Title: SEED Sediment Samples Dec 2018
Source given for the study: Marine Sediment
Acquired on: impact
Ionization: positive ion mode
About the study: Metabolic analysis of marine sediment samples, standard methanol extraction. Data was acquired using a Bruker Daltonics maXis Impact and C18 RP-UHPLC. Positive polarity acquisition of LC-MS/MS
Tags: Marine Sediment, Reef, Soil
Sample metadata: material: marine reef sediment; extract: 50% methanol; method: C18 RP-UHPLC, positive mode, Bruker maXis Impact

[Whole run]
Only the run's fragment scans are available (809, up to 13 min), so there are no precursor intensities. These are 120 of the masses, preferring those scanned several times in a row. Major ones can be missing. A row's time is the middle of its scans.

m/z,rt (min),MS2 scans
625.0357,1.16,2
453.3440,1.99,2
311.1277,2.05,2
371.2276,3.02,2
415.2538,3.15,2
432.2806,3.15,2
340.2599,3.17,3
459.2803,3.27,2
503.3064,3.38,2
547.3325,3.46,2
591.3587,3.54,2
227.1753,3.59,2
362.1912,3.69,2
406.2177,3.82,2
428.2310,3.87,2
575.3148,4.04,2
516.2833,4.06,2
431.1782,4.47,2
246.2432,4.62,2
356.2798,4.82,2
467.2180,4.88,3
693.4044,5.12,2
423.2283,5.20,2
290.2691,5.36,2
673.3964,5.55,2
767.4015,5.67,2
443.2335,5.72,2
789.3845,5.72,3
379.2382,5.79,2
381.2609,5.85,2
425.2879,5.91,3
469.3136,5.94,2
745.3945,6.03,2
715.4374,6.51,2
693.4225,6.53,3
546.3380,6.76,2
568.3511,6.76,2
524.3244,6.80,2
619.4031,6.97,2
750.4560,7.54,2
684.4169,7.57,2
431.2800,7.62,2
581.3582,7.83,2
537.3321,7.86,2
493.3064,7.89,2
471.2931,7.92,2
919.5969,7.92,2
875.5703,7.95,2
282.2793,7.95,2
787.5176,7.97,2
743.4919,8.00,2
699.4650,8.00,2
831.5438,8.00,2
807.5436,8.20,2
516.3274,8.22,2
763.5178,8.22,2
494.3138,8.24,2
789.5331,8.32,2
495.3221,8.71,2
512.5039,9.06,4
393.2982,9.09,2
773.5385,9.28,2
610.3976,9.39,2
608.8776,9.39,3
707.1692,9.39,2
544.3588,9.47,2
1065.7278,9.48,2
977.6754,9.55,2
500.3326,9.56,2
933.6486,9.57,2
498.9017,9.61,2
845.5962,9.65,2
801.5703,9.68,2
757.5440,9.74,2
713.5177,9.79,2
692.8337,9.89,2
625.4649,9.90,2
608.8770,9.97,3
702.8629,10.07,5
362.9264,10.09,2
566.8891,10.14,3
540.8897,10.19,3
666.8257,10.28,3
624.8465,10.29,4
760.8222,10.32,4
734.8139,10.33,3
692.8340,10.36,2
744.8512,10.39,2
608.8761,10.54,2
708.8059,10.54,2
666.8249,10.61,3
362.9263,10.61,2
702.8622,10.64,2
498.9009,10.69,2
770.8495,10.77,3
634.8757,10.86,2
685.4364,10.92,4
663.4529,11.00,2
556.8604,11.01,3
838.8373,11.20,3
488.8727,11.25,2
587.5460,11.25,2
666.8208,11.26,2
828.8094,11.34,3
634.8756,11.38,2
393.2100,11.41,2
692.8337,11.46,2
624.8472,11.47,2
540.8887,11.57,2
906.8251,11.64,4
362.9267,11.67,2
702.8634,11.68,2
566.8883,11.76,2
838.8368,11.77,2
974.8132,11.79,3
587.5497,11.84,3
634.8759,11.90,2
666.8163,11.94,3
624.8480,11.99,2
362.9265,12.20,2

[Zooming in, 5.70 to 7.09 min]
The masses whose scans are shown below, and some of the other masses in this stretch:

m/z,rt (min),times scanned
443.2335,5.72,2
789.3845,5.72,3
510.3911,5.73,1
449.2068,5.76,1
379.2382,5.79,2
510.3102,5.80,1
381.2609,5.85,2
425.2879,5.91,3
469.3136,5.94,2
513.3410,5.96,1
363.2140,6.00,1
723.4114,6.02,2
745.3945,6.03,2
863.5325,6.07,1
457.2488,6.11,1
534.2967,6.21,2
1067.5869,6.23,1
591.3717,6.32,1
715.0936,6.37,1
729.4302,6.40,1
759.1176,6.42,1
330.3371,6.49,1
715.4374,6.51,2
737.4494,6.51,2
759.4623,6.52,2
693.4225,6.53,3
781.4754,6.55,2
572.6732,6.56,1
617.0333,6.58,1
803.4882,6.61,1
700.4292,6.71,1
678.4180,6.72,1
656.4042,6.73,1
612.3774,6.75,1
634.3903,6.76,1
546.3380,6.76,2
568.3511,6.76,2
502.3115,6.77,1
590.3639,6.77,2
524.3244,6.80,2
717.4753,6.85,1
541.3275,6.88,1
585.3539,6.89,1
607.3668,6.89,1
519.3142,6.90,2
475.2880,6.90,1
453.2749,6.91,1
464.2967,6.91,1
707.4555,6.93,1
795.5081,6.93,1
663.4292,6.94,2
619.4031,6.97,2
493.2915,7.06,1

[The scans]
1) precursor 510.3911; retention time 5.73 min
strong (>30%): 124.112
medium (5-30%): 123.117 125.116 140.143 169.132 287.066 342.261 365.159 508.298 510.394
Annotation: Low-mass fragments fit 140.143 C9H18N+, 124.112 C8H14N+, 123.117 C9H15+. No formula scored well. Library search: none.

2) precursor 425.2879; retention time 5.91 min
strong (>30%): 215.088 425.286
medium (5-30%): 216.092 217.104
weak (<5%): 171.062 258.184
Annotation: Likely formula C22H42O6 ([M+Na]+, ion C22H42NaO6+). Confidence 0.74.
Assigned peaks:
171.062 = C6H12NaO4+
215.088 = C8H16NaO5+
217.104 = C8H18NaO5+
425.286 = precursor

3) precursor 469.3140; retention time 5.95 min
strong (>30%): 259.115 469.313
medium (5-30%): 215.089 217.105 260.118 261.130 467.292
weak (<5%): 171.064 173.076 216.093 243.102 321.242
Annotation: Formula candidates: C24H46NaO7+ 0.51. If right, neutral C24H46O7, [M+Na]+. Assuming C24H46NaO7+: assigned ions: 261.130 C10H22NaO6+, 259.115 C10H20NaO6+, 217.105 C8H18NaO5+, 215.089 C8H16NaO5+, 171.064 C8H11O4+. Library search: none.

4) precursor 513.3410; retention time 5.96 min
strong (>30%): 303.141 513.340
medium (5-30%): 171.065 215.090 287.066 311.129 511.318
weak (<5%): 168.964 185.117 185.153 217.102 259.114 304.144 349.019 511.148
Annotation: Likely formula C26H50O8 ([M+Na]+, ion C26H50NaO8+). A better scan would help confirm this. Confidence 0.71.
Assigned peaks:
171.065 = C8H11O4+
185.117 = C10H17O3+
185.153 = C11H21O2+
215.090 = C10H15O5+
259.114 = C10H20NaO6+
303.141 = C12H24NaO7+
513.340 = precursor

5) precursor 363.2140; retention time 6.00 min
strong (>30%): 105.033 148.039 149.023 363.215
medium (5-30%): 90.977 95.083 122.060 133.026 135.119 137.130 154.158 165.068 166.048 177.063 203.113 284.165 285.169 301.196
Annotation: Low-mass fragments fit 154.158 C10H20N+, 122.060 C7H8NO+. No formula scored well. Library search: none.

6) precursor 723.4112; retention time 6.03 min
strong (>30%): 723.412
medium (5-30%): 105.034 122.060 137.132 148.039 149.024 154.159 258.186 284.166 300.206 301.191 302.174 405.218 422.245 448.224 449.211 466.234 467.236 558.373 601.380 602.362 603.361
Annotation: Likely formula C43H54N4O6 ([M+H]+, ion C43H55N4O6+). Confidence 0.80.
Assigned peaks:
105.034 = C7H5O+
122.060 = C7H8NO+
137.132 = C10H17+
148.039 = C8H6NO2+
149.024 = C8H5O3+
154.159 = C10H20N+
300.206 = C18H26N3O+
301.191 = C18H25N2O2+
302.174 = C18H24NO3+
405.218 = C25H29N2O3+
449.211 = C31H29O3+
466.234 = C26H32N3O5+
558.373 = C40H48NO+
601.380 = C41H49N2O2+
602.362 = C41H48NO3+
723.412 = precursor

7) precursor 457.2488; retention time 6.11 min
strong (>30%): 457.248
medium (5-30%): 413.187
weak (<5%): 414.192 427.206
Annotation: Ion formula C29H33N2O3+; adduct and structure open. Confidence 0.98.
Ranked candidates:
CCN(CC)c1ccc2c(-c3ccccc3C(=O)OC)c3ccc(=[N+](CC)CC)cc-3oc2c1 as [M]+: 26%
CCN(CC)c1ccc2c(c1)Oc1cc(N(CC)CC)ccc1C21OC(=O)c2cc(C)ccc21 as [M+H]+: 4%
other: 70%
Assigned peaks:
413.187 = C26H25N2O3+
457.248 = precursor

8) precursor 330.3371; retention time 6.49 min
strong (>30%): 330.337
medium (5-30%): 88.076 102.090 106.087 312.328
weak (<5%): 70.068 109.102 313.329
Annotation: Ion formula C20H44NO2+; adduct and structure open. Confidence 1.00.
Assigned peaks:
109.102 = C8H13+
330.337 = precursor

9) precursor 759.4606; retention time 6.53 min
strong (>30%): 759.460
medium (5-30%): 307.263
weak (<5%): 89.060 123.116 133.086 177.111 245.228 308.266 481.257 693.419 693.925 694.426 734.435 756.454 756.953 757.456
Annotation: Low-mass fragments fit 133.086 C6H13O3+, 89.060 C4H9O2+. Often a marker: 133.086 (polyethylene glycol unit), 89.060 (polyethylene glycol unit); isomers are possible. No formula scored well. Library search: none.

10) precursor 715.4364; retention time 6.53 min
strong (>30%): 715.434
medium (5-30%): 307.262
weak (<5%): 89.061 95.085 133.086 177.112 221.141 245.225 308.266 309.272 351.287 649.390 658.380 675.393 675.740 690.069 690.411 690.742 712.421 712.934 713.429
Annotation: Low-mass fragments fit 133.086 C6H13O3+, 95.085 C7H11+. Often a marker: 133.086 (polyethylene glycol unit); isomers are possible. No formula scored well. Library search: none.

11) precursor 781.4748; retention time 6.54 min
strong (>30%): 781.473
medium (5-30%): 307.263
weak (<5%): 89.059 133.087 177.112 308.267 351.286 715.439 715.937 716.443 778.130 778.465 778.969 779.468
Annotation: Ion formula probably C42H69O13+. A better scan would help confirm this. Confidence 0.72.
Assigned peaks:
89.059 = C4H9O2+
133.087 = C6H13O3+
177.112 = C8H17O4+
307.263 = C20H35O2+
715.439 = C41H63O10+

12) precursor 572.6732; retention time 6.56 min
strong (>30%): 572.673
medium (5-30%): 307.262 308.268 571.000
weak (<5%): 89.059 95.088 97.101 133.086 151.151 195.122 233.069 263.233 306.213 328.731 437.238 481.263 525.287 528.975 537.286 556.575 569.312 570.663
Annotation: Low-mass fragments fit 133.086 C6H13O3+, 97.101 C7H13+. Often a marker: 133.086 (polyethylene glycol unit); isomers are possible. No formula scored well. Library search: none.

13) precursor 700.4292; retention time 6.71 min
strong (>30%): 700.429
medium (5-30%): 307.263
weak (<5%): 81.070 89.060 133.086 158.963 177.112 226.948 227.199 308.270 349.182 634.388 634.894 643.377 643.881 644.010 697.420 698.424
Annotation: Low-mass fragments fit 133.086 C6H13O3+, 89.060 C4H9O2+, 81.070 C6H9+. Often a marker: 133.086 (polyethylene glycol unit); isomers are possible. No formula scored well. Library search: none.

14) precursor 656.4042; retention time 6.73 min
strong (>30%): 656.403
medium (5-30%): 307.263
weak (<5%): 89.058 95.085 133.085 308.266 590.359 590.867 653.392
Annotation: Low-mass fragments fit 133.085 C6H13O3+, 95.085 C7H11+. Often a marker: 133.085 (polyethylene glycol unit); isomers are possible. No formula scored well. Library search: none.

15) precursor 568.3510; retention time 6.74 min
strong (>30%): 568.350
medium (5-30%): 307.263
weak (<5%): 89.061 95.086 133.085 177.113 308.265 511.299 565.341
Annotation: Low-mass fragments fit 133.085 C6H13O3+, 95.086 C7H11+. Often a marker: 133.085 (polyethylene glycol unit); isomers are possible. No formula scored well. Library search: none.

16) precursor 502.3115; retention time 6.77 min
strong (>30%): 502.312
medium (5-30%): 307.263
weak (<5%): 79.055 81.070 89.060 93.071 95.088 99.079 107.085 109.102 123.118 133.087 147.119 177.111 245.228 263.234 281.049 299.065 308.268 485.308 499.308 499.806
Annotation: Low-mass fragments fit 107.085 C8H11+, 89.060 C4H9O2+, 81.070 C6H9+. Often a marker: 89.060 (polyethylene glycol unit); isomers are possible. No formula scored well. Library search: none.

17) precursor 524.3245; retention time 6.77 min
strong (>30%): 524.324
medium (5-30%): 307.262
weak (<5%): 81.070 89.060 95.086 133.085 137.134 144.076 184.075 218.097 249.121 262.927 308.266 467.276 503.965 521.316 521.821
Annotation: Low-mass fragments fit 144.076 C5H10N3O2+, 89.060 C4H9O2+. Often a marker: 89.060 (polyethylene glycol unit); isomers are possible. No formula scored well. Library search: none.

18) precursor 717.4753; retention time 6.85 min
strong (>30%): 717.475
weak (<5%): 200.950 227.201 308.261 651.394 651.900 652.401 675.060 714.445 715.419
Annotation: Ion formula probably C44H66N2O4P+. A better scan would help confirm this.

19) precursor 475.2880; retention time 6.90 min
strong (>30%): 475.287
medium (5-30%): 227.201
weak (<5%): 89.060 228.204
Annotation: Low-mass fragments fit 89.060 C4H9O2+. Formula candidates: C28H43O4S+ 0.44. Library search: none.

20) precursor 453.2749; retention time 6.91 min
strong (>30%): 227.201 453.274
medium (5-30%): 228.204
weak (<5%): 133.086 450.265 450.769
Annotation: [M+H]+ of C27H36N2O4; best candidate, uncertain: Repaglinide, CCOc1cc(CC(=O)NC(CC(C)C)c2ccccc2N2CCCCC2)ccc1C(=O)O. A better scan would help confirm this. Confidence 0.56.
Ranked candidates for C27H36N2O4 [M+H]+:
Repaglinide, CCOc1cc(CC(=O)NC(CC(C)C)c2ccccc2N2CCCCC2)ccc1C(=O)O: 56%
other: 44%
Assigned peaks:
227.201 = C14H27O2+
453.274 = precursor

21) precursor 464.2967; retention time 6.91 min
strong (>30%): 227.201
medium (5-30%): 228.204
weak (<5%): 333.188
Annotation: Formula candidates: C21H42N3O8+ 0.18. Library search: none.

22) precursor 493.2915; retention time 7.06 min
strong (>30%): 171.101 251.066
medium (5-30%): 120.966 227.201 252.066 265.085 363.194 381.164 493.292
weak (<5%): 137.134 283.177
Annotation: Likely formula C22H47O8P ([M+Na]+, ion C22H47NaO8P+). Confidence 0.82.
Assigned peaks:
171.101 = C9H15O3+
227.201 = C14H27O2+
251.066 = C7H17NaO6P+
381.164 = C14H31NaO8P+
493.292 = precursor

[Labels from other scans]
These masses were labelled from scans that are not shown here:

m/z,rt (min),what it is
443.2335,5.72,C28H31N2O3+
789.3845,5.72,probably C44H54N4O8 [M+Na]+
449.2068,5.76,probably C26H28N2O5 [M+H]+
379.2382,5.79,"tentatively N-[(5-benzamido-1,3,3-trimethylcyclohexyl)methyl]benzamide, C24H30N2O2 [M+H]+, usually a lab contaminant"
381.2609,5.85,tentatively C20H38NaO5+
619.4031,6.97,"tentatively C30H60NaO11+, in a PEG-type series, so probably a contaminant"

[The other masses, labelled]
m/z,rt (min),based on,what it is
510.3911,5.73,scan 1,not assigned
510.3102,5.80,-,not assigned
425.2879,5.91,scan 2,probably C22H42O6 [M+Na]+
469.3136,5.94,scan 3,not assigned
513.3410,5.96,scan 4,probably C26H50O8 [M+Na]+
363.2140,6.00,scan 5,not assigned
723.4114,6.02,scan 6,probably C43H54N4O6 [M+H]+
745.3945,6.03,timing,probably [M+Na]+ of the molecule that gives 723.4114 (C43H54N4O6)
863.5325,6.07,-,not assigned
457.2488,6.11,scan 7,C29H33N2O3+
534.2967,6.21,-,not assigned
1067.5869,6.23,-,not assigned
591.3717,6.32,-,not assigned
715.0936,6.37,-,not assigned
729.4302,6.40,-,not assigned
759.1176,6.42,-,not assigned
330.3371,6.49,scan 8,C20H44NO2+
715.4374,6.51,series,"probably a PEG-type polymer or detergent, one of a series with steps of C2H4O"
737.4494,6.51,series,"probably a PEG-type polymer or detergent, one of a series with steps of C2H4O"
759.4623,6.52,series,"probably a PEG-type polymer or detergent, one of a series with steps of C2H4O"
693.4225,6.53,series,"probably a PEG-type polymer or detergent, one of a series with steps of C2H4O"
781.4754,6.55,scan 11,"tentatively C42H69O13+, in a PEG-type series, so probably a contaminant"
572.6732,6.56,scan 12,not assigned
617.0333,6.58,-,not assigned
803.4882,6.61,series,"probably a PEG-type polymer or detergent, one of a series with steps of C2H4O"
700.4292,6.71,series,"probably a PEG-type polymer or detergent, one of a series with steps of C2H4O"
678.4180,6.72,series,"probably a PEG-type polymer or detergent, one of a series with steps of C2H4O"
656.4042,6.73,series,"probably a PEG-type polymer or detergent, one of a series with steps of C2H4O"
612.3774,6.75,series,"probably a PEG-type polymer or detergent, one of a series with steps of C2H4O"
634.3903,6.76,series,"probably a PEG-type polymer or detergent, one of a series with steps of C2H4O"
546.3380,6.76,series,"probably a PEG-type polymer or detergent, one of a series with steps of C2H4O"
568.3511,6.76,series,"probably a PEG-type polymer or detergent, one of a series with steps of C2H4O"
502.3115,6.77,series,"probably a PEG-type polymer or detergent, one of a series with steps of C2H4O"
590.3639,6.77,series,"probably a PEG-type polymer or detergent, one of a series with steps of C2H4O"
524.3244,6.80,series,"probably a PEG-type polymer or detergent, one of a series with steps of C2H4O"
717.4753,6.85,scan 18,tentatively C44H66N2O4P+
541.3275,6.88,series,"probably a PEG-type polymer or detergent, one of a series with steps of C2H4O"
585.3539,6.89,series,"probably a PEG-type polymer or detergent, one of a series with steps of C2H4O"
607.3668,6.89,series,"probably a PEG-type polymer or detergent, one of a series with steps of C2H4O"
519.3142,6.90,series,"probably a PEG-type polymer or detergent, one of a series with steps of C2H4O"
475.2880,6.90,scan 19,not assigned
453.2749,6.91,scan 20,"tentatively Repaglinide, C27H36N2O4 [M+H]+"
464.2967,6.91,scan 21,not assigned
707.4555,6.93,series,"probably a PEG-type polymer or detergent, one of a series with steps of C2H4O"
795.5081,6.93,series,"probably a PEG-type polymer or detergent, one of a series with steps of C2H4O"
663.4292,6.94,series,"probably a PEG-type polymer or detergent, one of a series with steps of C2H4O"
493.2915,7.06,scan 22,probably C22H47O8P [M+Na]+

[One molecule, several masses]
- At 6.02 min, 2 masses probably come from one molecule, C43H54N4O6: 723.4114 [M+H]+ and 745.3945 [M+Na]+.